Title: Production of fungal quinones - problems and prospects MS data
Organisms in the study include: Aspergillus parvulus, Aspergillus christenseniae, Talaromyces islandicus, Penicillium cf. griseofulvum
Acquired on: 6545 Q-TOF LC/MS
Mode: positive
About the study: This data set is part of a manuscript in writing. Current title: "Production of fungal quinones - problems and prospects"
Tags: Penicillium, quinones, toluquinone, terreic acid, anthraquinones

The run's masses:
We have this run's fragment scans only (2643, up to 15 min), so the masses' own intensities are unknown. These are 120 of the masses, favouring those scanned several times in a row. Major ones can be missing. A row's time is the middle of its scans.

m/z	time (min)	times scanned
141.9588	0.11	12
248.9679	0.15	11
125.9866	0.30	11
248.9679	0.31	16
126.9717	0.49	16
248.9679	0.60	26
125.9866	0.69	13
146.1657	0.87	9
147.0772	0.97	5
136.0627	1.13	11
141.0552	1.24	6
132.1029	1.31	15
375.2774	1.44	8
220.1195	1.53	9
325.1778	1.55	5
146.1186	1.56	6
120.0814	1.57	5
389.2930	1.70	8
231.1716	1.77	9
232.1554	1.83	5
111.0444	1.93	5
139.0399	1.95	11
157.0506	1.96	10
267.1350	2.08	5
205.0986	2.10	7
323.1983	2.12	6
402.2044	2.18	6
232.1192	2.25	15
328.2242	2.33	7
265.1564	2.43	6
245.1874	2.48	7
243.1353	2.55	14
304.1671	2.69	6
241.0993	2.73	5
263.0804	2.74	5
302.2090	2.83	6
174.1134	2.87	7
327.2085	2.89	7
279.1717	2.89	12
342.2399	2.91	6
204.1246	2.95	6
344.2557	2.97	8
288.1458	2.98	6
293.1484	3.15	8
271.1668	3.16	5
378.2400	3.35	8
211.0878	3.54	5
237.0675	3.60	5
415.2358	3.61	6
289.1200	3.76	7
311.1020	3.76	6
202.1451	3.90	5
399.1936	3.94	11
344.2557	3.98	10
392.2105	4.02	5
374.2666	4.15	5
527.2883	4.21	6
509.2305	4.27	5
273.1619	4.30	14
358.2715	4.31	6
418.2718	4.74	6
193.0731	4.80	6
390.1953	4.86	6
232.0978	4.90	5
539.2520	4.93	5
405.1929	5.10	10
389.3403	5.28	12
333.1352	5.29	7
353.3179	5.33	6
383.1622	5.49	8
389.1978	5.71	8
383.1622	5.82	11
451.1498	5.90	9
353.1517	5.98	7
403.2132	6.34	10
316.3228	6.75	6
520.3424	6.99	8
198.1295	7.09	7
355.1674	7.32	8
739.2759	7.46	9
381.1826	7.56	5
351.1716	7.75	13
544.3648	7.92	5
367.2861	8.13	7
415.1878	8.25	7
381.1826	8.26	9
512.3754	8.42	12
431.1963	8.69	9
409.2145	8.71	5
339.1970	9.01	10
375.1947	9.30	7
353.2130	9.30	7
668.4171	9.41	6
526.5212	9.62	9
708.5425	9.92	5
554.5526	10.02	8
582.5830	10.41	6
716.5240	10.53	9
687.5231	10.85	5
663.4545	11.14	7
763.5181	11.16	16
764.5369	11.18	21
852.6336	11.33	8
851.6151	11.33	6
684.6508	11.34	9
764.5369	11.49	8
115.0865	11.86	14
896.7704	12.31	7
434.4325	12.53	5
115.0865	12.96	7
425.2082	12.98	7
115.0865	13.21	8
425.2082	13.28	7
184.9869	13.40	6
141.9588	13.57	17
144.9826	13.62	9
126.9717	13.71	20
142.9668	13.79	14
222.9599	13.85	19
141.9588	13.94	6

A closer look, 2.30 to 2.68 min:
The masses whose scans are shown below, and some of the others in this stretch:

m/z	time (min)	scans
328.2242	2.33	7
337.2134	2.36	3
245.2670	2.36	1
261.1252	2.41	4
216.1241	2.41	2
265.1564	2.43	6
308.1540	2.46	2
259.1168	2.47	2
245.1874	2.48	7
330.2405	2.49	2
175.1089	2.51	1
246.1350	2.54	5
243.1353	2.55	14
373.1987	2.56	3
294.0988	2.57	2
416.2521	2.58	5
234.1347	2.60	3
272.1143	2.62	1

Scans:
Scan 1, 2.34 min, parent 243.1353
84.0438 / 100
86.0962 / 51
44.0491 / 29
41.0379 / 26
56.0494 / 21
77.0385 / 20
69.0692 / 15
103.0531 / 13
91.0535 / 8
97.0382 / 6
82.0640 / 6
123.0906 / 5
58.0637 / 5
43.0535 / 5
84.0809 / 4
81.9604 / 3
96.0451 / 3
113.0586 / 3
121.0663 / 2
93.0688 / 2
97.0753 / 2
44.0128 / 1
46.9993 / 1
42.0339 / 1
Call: Likely formula C11H18N2O4 ([M+H]+, ion C11H19N2O4+). Class: Carboxylic acids and derivatives.
Candidates, with the chance of each: Pyroglutamylleucine, CC(C)CC(NC(=O)C1CCC(=O)N1)C(=O)O as [M+H]+, p=16%; CC(C)CC1NC(=O)C(CCC(=O)O)NC1=O as [M+H]+, p=4%; Glu-Leu, CC(C)CC(NC(=O)C(N)CCC(=O)O)C(=O)O as [M+H-H2O]+, p=3%; other, p=77%
Peak assignments: m/z 123.0906 C7H11N2+; m/z 103.0531 C8H7+; m/z 97.0382 C4H5N2O+; m/z 91.0535 C7H7+; m/z 86.0962 C5H12N+; m/z 84.0809 C5H10N+; m/z 84.0438 C4H6NO+; m/z 82.0640 C5H8N+; m/z 77.0385 C6H5+; m/z 69.0692 C5H9+; m/z 56.0494 C3H6N+; m/z 44.0491 C2H6N+; m/z 43.0535 C3H7+; m/z 41.0379 C3H5+

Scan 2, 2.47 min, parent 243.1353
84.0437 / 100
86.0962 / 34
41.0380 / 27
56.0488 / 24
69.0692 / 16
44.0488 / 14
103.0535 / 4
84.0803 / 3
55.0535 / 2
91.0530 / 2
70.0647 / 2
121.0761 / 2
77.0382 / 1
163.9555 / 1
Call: Likely formula C11H18N2O4 ([M+H]+, ion C11H19N2O4+). Class: Carboxylic acids and derivatives.
Candidates, with the chance of each: Pyroglutamylleucine, CC(C)CC(NC(=O)C1CCC(=O)N1)C(=O)O as [M+H]+, p=16%; CC(C)CC1NC(=O)C(CCC(=O)O)NC1=O as [M+H]+, p=4%; Glu-Leu, CC(C)CC(NC(=O)C(N)CCC(=O)O)C(=O)O as [M+H-H2O]+, p=3%; other, p=77%
Peak assignments: m/z 103.0535 C8H7+; m/z 86.0962 C5H12N+; m/z 84.0437 C4H6NO+; m/z 69.0692 C5H9+; m/z 56.0488 C3H6N+; m/z 44.0488 C2H6N+; m/z 41.0380 C3H5+

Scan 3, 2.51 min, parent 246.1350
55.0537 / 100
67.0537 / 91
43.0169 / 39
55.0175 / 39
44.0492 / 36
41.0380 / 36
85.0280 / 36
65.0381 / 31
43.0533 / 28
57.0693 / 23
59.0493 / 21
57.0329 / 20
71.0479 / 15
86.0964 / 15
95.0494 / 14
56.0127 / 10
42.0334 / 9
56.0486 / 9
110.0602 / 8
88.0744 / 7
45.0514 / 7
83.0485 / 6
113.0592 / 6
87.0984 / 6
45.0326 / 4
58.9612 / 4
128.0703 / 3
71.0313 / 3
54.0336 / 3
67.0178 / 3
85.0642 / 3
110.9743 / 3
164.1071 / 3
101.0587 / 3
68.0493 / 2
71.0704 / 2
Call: Likely formula C11H19NO5 ([M+H]+, ion C11H20NO5+).
Peak assignments: m/z 113.0592 C6H9O2+; m/z 110.0602 C6H8NO+; m/z 95.0494 C6H7O+; m/z 88.0744 C4H10NO+; m/z 86.0964 C5H12N+; m/z 85.0280 C4H5O2+; m/z 83.0485 C5H7O+; m/z 71.0479 C4H7O+; m/z 67.0537 C5H7+; m/z 65.0381 C5H5+; m/z 59.0493 C3H7O+; m/z 57.0693 C4H9+; m/z 57.0329 C3H5O+; m/z 56.0486 C3H6N+; m/z 56.0127 C2H2NO+; m/z 55.0537 C4H7+; m/z 55.0175 C3H3O+; m/z 44.0492 C2H6N+; m/z 43.0533 C3H7+; m/z 43.0169 C2H3O+; m/z 42.0334 C2H4N+; m/z 41.0380 C3H5+

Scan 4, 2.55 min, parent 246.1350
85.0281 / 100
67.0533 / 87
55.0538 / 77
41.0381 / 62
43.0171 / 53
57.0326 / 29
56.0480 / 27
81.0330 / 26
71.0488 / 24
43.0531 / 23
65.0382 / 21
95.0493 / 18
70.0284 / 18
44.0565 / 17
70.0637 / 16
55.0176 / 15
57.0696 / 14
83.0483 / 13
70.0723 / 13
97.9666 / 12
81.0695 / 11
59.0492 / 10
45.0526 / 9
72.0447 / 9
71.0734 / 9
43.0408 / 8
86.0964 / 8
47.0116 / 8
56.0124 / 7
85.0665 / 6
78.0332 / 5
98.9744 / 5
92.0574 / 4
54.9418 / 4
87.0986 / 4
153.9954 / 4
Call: Likely formula C11H19NO5 ([M+H]+, ion C11H20NO5+).
Peak assignments: m/z 95.0493 C6H7O+; m/z 86.0964 C5H12N+; m/z 85.0281 C4H5O2+; m/z 83.0483 C5H7O+; m/z 81.0695 C6H9+; m/z 81.0330 C5H5O+; m/z 78.0332 C5H4N+; m/z 72.0447 C3H6NO+; m/z 71.0488 C4H7O+; m/z 70.0284 C3H4NO+; m/z 67.0533 C5H7+; m/z 65.0382 C5H5+; m/z 59.0492 C3H7O+; m/z 57.0696 C4H9+; m/z 57.0326 C3H5O+; m/z 56.0124 C2H2NO+; m/z 55.0538 C4H7+; m/z 55.0176 C3H3O+; m/z 47.0116 CH3O2+; m/z 43.0531 C3H7+; m/z 43.0171 C2H3O+; m/z 41.0381 C3H5+

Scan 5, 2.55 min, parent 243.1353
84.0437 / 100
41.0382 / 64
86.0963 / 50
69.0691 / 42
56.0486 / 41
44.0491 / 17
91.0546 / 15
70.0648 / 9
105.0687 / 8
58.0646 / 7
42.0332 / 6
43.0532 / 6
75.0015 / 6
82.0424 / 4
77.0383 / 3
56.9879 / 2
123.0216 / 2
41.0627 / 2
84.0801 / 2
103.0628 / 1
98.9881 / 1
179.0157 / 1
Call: Likely formula C11H18N2O4 ([M+H]+, ion C11H19N2O4+). Class: Carboxylic acids and derivatives.
Candidates, with the chance of each: Pyroglutamylleucine, CC(C)CC(NC(=O)C1CCC(=O)N1)C(=O)O as [M+H]+, p=16%; CC(C)CC1NC(=O)C(CCC(=O)O)NC1=O as [M+H]+, p=4%; Glu-Leu, CC(C)CC(NC(=O)C(N)CCC(=O)O)C(=O)O as [M+H-H2O]+, p=3%; other, p=77%
Peak assignments: m/z 105.0687 C8H9+; m/z 91.0546 C7H7+; m/z 86.0963 C5H12N+; m/z 84.0437 C4H6NO+; m/z 70.0648 C4H8N+; m/z 69.0691 C5H9+; m/z 58.0646 C3H8N+; m/z 56.0486 C3H6N+; m/z 44.0491 C2H6N+; m/z 43.0532 C3H7+; m/z 42.0332 C2H4N+; m/z 41.0382 C3H5+

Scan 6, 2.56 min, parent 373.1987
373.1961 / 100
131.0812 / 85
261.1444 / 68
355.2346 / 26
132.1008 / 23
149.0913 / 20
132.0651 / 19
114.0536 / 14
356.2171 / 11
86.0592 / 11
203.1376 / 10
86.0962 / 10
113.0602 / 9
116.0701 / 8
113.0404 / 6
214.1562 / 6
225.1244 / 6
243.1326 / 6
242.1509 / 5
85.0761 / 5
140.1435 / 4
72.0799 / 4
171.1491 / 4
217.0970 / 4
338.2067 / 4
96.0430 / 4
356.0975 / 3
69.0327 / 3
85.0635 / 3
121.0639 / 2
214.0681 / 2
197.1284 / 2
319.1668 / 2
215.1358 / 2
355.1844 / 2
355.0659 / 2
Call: Likely formula C17H28N2O7 ([M+H]+, ion C17H29N2O7+). Class: Carboxylic acids and derivatives. This scan alone may not settle the call.
Candidates for C17H28N2O7 [M+H]+, with the chance of each: CC(=CC(=O)N(O)CCCC(N)C(=O)OCCC(C)=CC(=O)O)CCO (in silico), p=12%; other, p=88%
Peak assignments: m/z 373.1961 C17H29N2O7+ precursor; m/z 261.1444 C11H21N2O5+; m/z 243.1326 C11H19N2O4+; m/z 225.1244 C11H17N2O3+; m/z 203.1376 C9H19N2O3+; m/z 171.1491 C9H19N2O+; m/z 149.0913 C5H13N2O3+; m/z 140.1435 C9H18N+; m/z 132.1008 C6H14NO2+; m/z 132.0651 C5H10NO3+; m/z 131.0812 C5H11N2O2+; m/z 116.0701 C5H10NO2+; m/z 114.0536 C5H8NO2+; m/z 113.0602 C6H9O2+; m/z 96.0430 C5H6NO+; m/z 86.0962 C5H12N+; m/z 86.0592 C4H8NO+; m/z 85.0761 C4H9N2+; m/z 72.0799 C4H10N+; m/z 69.0327 C4H5O+

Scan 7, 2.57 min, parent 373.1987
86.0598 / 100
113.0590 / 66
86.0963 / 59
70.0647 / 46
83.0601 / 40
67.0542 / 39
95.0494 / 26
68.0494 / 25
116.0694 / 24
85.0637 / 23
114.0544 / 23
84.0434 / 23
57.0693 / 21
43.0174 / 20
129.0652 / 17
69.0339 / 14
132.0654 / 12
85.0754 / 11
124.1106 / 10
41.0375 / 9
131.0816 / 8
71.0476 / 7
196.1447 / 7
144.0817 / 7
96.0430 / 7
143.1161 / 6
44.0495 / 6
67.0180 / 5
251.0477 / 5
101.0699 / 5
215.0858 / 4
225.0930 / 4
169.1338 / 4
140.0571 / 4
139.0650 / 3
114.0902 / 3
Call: Likely formula C17H28N2O7 ([M+H]+, ion C17H29N2O7+). Class: Carboxylic acids and derivatives. This scan alone may not settle the call.
Candidates for C17H28N2O7 [M+H]+, with the chance of each: CC(=CC(=O)N(O)CCCC(N)C(=O)OCCC(C)=CC(=O)O)CCO (in silico), p=12%; other, p=88%
Peak assignments: m/z 215.0858 C5H15N2O7+; m/z 169.1338 C9H17N2O+; m/z 132.0654 C5H10NO3+; m/z 131.0816 C5H11N2O2+; m/z 129.0652 C5H9N2O2+; m/z 124.1106 C8H14N+; m/z 116.0694 C5H10NO2+; m/z 114.0544 C5H8NO2+; m/z 113.0590 C6H9O2+; m/z 101.0699 C4H9N2O+; m/z 96.0430 C5H6NO+; m/z 95.0494 C6H7O+; m/z 86.0963 C5H12N+; m/z 86.0598 C4H8NO+; m/z 85.0754 C4H9N2+; m/z 85.0637 C5H9O+; m/z 84.0434 C4H6NO+; m/z 83.0601 C4H7N2+; m/z 70.0647 C4H8N+; m/z 69.0339 C4H5O+; m/z 68.0494 C4H6N+; m/z 67.0542 C5H7+; m/z 67.0180 C4H3O+; m/z 57.0693 C4H9+; m/z 44.0495 C2H6N+; m/z 43.0174 C2H3O+; m/z 41.0375 C3H5+

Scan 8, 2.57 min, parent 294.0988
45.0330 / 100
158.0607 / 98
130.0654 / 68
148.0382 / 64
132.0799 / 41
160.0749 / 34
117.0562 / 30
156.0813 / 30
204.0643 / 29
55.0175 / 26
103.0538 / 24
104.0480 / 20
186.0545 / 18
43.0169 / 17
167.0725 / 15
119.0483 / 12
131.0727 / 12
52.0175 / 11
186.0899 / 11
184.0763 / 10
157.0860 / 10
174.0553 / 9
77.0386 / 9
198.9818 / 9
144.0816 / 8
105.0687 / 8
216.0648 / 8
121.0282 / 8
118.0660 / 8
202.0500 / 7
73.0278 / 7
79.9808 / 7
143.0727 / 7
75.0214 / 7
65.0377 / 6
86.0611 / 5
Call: The ion is C14H16NO6+.
Peak assignments: m/z 216.0648 C12H10NO3+ loss of C2H6O3; m/z 204.0643 C11H10NO3+ loss of C3H6O3; m/z 202.0500 C11H8NO3+ loss of C3H8O3; m/z 186.0899 C12H12NO+; m/z 186.0545 C11H8NO2+; m/z 184.0763 C12H10NO+; m/z 174.0553 C10H8NO2+; m/z 167.0725 C12H9N+•; m/z 160.0749 C10H10NO+; m/z 158.0607 C10H8NO+; m/z 156.0813 C11H10N+; m/z 148.0382 C8H6NO2+; m/z 132.0799 C9H10N+; m/z 131.0727 C9H9N+•; m/z 130.0654 C9H8N+; m/z 121.0282 C7H5O2+; m/z 119.0483 C8H7O+; m/z 117.0562 C8H7N+•; m/z 105.0687 C8H9+; m/z 103.0538 C8H7+; m/z 77.0386 C6H5+; m/z 73.0278 C3H5O2+; m/z 65.0377 C5H5+; m/z 55.0175 C3H3O+; m/z 52.0175 C3H2N+; m/z 45.0330 C2H5O+; m/z 43.0169 C2H3O+

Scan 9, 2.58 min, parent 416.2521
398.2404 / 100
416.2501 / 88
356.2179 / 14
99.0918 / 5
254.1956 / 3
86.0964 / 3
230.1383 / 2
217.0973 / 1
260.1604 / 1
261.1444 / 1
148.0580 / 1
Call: Unknown.

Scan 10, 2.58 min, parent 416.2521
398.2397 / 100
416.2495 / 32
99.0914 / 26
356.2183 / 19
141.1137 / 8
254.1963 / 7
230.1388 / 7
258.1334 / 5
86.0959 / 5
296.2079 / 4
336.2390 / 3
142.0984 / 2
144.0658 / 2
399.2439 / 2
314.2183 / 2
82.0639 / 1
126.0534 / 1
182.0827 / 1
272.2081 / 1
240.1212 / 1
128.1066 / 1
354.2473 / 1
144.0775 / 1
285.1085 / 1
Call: Tentative formulas, best first: C18H34N5O6+ 0.38. Precursor loses H2O to 398.2397. Small ions: 99.0914 C5H11N2+.

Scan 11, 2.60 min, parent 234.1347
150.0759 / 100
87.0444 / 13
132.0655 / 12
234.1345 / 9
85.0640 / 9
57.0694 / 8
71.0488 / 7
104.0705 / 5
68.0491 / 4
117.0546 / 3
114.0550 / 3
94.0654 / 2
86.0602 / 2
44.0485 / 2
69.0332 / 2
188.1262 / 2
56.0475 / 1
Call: Level 3: related to the [M+H]+ ion of Thr-C5:0, CCCCC(=O)NC(C(=O)O)C(C)O, with +CH2O (+30.0106 Da). Likely C10H19NO5, observed as [M+H]+. The link is tentative.
Peak assignments: m/z 234.1345 C10H20NO5+ precursor; m/z 150.0759 C5H12NO4+ loss of C5H8O; m/z 132.0655 C5H10NO3+; m/z 117.0546 C5H9O3+; m/z 114.0550 C5H8NO2+; m/z 87.0444 C4H7O2+; m/z 86.0602 C4H8NO+; m/z 85.0640 C5H9O+; m/z 57.0694 C4H9+

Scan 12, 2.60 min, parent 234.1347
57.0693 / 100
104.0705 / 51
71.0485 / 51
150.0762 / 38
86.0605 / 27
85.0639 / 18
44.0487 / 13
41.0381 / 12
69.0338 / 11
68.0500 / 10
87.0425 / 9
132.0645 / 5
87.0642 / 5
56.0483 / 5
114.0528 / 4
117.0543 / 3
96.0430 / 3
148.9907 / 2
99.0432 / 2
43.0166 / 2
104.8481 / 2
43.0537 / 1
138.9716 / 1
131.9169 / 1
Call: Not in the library, but it fragments like Thr-C5:0 (CCCCC(=O)NC(C(=O)O)C(C)O) offset by +30.0106 = +CH2O. So [M+H]+ of C10H19NO5. The scaffold is a hypothesis.
Peak assignments: m/z 150.0762 C5H12NO4+ loss of C5H8O; m/z 132.0645 C5H10NO3+; m/z 104.0705 C4H10NO2+; m/z 86.0605 C4H8NO+; m/z 85.0639 C5H9O+; m/z 57.0693 C4H9+; m/z 56.0483 C3H6N+

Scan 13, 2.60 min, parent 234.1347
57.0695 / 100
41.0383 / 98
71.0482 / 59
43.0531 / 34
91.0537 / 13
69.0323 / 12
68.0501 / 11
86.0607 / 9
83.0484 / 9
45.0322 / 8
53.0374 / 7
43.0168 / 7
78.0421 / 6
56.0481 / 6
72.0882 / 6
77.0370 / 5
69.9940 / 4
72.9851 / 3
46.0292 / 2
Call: Likely formula C10H19NO5 ([M+H]+, ion C10H20NO5+).
Peak assignments: m/z 91.0537 C7H7+; m/z 86.0607 C4H8NO+; m/z 83.0484 C5H7O+; m/z 71.0482 C4H7O+; m/z 69.0323 C4H5O+; m/z 68.0501 C4H6N+; m/z 57.0695 C4H9+; m/z 56.0481 C3H6N+; m/z 53.0374 C4H5+; m/z 45.0322 C2H5O+; m/z 43.0531 C3H7+; m/z 43.0168 C2H3O+; m/z 41.0383 C3H5+

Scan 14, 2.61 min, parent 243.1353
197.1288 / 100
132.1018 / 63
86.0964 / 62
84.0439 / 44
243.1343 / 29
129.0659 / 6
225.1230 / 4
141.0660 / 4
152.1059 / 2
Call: Likely formula C11H18N2O4 ([M+H]+, ion C11H19N2O4+). Class: Carboxylic acids and derivatives.
Candidates for C11H18N2O4 [M+H]+, with the chance of each: 3-(5-butan-2-yl-3,6-dioxopiperazin-2-yl)propanoic acid, CCC(C)C1NC(=O)C(CCC(=O)O)NC1=O, p=7%; PyroglutamylIsoleucine, CCC(C)C(NC(=O)C1CCC(=O)N1)C(=O)O, p=6%; Pyroglutamylleucine, CC(C)CC(NC(=O)C1CCC(=O)N1)C(=O)O, p=5%; other, p=82%
Peak assignments: m/z 243.1343 C11H19N2O4+ precursor; m/z 225.1230 C11H17N2O3+ loss of H2O; m/z 197.1288 C10H17N2O2+ loss of CH2O2; m/z 141.0660 C6H9N2O2+; m/z 132.1018 C6H14NO2+; m/z 129.0659 C5H9N2O2+; m/z 86.0964 C5H12N+; m/z 84.0439 C4H6NO+

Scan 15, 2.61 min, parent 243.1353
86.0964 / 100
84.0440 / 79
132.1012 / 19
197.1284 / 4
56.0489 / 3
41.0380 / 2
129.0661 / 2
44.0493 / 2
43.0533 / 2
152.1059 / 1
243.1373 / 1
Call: The ion is C11H19N2O4+. Class: Carboxylic acids and derivatives.
Peak assignments: m/z 132.1012 C6H14NO2+; m/z 86.0964 C5H12N+; m/z 84.0440 C4H6NO+

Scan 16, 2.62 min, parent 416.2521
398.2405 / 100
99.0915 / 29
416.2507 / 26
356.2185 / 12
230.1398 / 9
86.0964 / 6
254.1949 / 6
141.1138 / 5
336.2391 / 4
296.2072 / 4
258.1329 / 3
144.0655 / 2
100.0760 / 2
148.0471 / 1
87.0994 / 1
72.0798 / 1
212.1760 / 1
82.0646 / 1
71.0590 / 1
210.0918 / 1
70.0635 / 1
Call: Best ion formula, uncertain: C18H34N5O6+. The call may need more than this one scan.
Peak assignments: m/z 416.2507 C18H34N5O6+ precursor; m/z 398.2405 C18H32N5O5+ loss of H2O; m/z 356.2185 C17H30N3O5+ loss of CH4N2O; m/z 254.1949 C12H24N5O+; m/z 141.1138 C6H13N4+; m/z 99.0915 C5H11N2+; m/z 86.0964 C5H12N+

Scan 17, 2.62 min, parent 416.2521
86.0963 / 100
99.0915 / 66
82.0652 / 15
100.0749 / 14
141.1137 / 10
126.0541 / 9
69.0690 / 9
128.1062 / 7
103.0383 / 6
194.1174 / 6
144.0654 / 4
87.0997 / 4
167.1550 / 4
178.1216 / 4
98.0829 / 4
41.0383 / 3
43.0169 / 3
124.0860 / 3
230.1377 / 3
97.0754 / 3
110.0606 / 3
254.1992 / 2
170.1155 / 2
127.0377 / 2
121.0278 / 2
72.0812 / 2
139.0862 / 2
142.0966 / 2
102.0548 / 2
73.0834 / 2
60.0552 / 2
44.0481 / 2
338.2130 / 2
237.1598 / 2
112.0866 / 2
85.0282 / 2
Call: Small ions: 103.0383 C4H7O3+, 99.0915 C5H11N2+, 86.0963 C5H12N+, 82.0652 C5H8N+, 69.0690 C5H9+. Commonly read as 86.0963 (leucine or isoleucine immonium), though other structures fit.

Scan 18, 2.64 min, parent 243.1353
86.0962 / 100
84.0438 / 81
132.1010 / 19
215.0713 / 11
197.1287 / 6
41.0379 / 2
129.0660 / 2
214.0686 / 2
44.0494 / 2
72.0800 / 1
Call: The ion is C11H19N2O4+. Class: Carboxylic acids and derivatives.
Peak assignments: m/z 197.1287 C10H17N2O2+ loss of CH2O2; m/z 132.1010 C6H14NO2+; m/z 86.0962 C5H12N+; m/z 84.0438 C4H6NO+

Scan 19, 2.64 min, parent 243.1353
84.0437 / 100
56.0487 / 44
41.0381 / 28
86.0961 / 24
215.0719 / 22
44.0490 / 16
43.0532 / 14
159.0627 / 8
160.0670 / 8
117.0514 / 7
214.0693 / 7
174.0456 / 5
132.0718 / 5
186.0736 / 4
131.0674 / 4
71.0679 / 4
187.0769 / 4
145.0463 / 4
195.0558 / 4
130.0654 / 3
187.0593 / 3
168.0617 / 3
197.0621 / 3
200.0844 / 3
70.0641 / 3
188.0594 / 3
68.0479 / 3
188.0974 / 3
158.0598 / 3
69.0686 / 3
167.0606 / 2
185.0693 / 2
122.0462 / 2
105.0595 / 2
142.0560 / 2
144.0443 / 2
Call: Best ion formula, uncertain: C11H19N2O4+. Class: Carboxylic acids and derivatives.
Candidates, with the chance of each: Pyroglutamylleucine, CC(C)CC(NC(=O)C1CCC(=O)N1)C(=O)O as [M+H]+, p=15%; CC(C)CC1NC(=O)C(CCC(=O)O)NC1=O as [M+H]+, p=4%; Glu-Leu, CC(C)CC(NC(=O)C(N)CCC(=O)O)C(=O)O as [M+H-H2O]+, p=3%; other, p=78%
Peak assignments: m/z 86.0961 C5H12N+; m/z 84.0437 C4H6NO+; m/z 56.0487 C3H6N+; m/z 44.0490 C2H6N+; m/z 43.0532 C3H7+; m/z 41.0381 C3H5+

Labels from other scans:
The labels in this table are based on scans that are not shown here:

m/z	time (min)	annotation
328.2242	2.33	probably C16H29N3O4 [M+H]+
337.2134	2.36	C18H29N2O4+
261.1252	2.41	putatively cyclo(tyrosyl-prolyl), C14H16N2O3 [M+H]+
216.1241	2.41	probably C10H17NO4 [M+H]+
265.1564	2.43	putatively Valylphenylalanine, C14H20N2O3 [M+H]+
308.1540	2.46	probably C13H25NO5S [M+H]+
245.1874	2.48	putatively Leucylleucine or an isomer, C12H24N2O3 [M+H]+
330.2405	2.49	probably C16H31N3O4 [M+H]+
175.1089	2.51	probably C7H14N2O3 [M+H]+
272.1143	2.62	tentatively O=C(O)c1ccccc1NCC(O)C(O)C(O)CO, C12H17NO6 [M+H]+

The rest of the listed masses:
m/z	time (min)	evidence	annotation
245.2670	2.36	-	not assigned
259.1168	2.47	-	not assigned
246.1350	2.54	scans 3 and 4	probably C11H19NO5 [M+H]+
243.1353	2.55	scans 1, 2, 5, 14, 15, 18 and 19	probably C11H18N2O4 [M+H]+
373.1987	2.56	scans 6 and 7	probably C17H28N2O7 [M+H]+
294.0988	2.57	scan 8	C14H16NO6+
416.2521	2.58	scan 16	tentatively C18H34N5O6+
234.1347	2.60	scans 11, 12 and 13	probably C10H19NO5 [M+H]+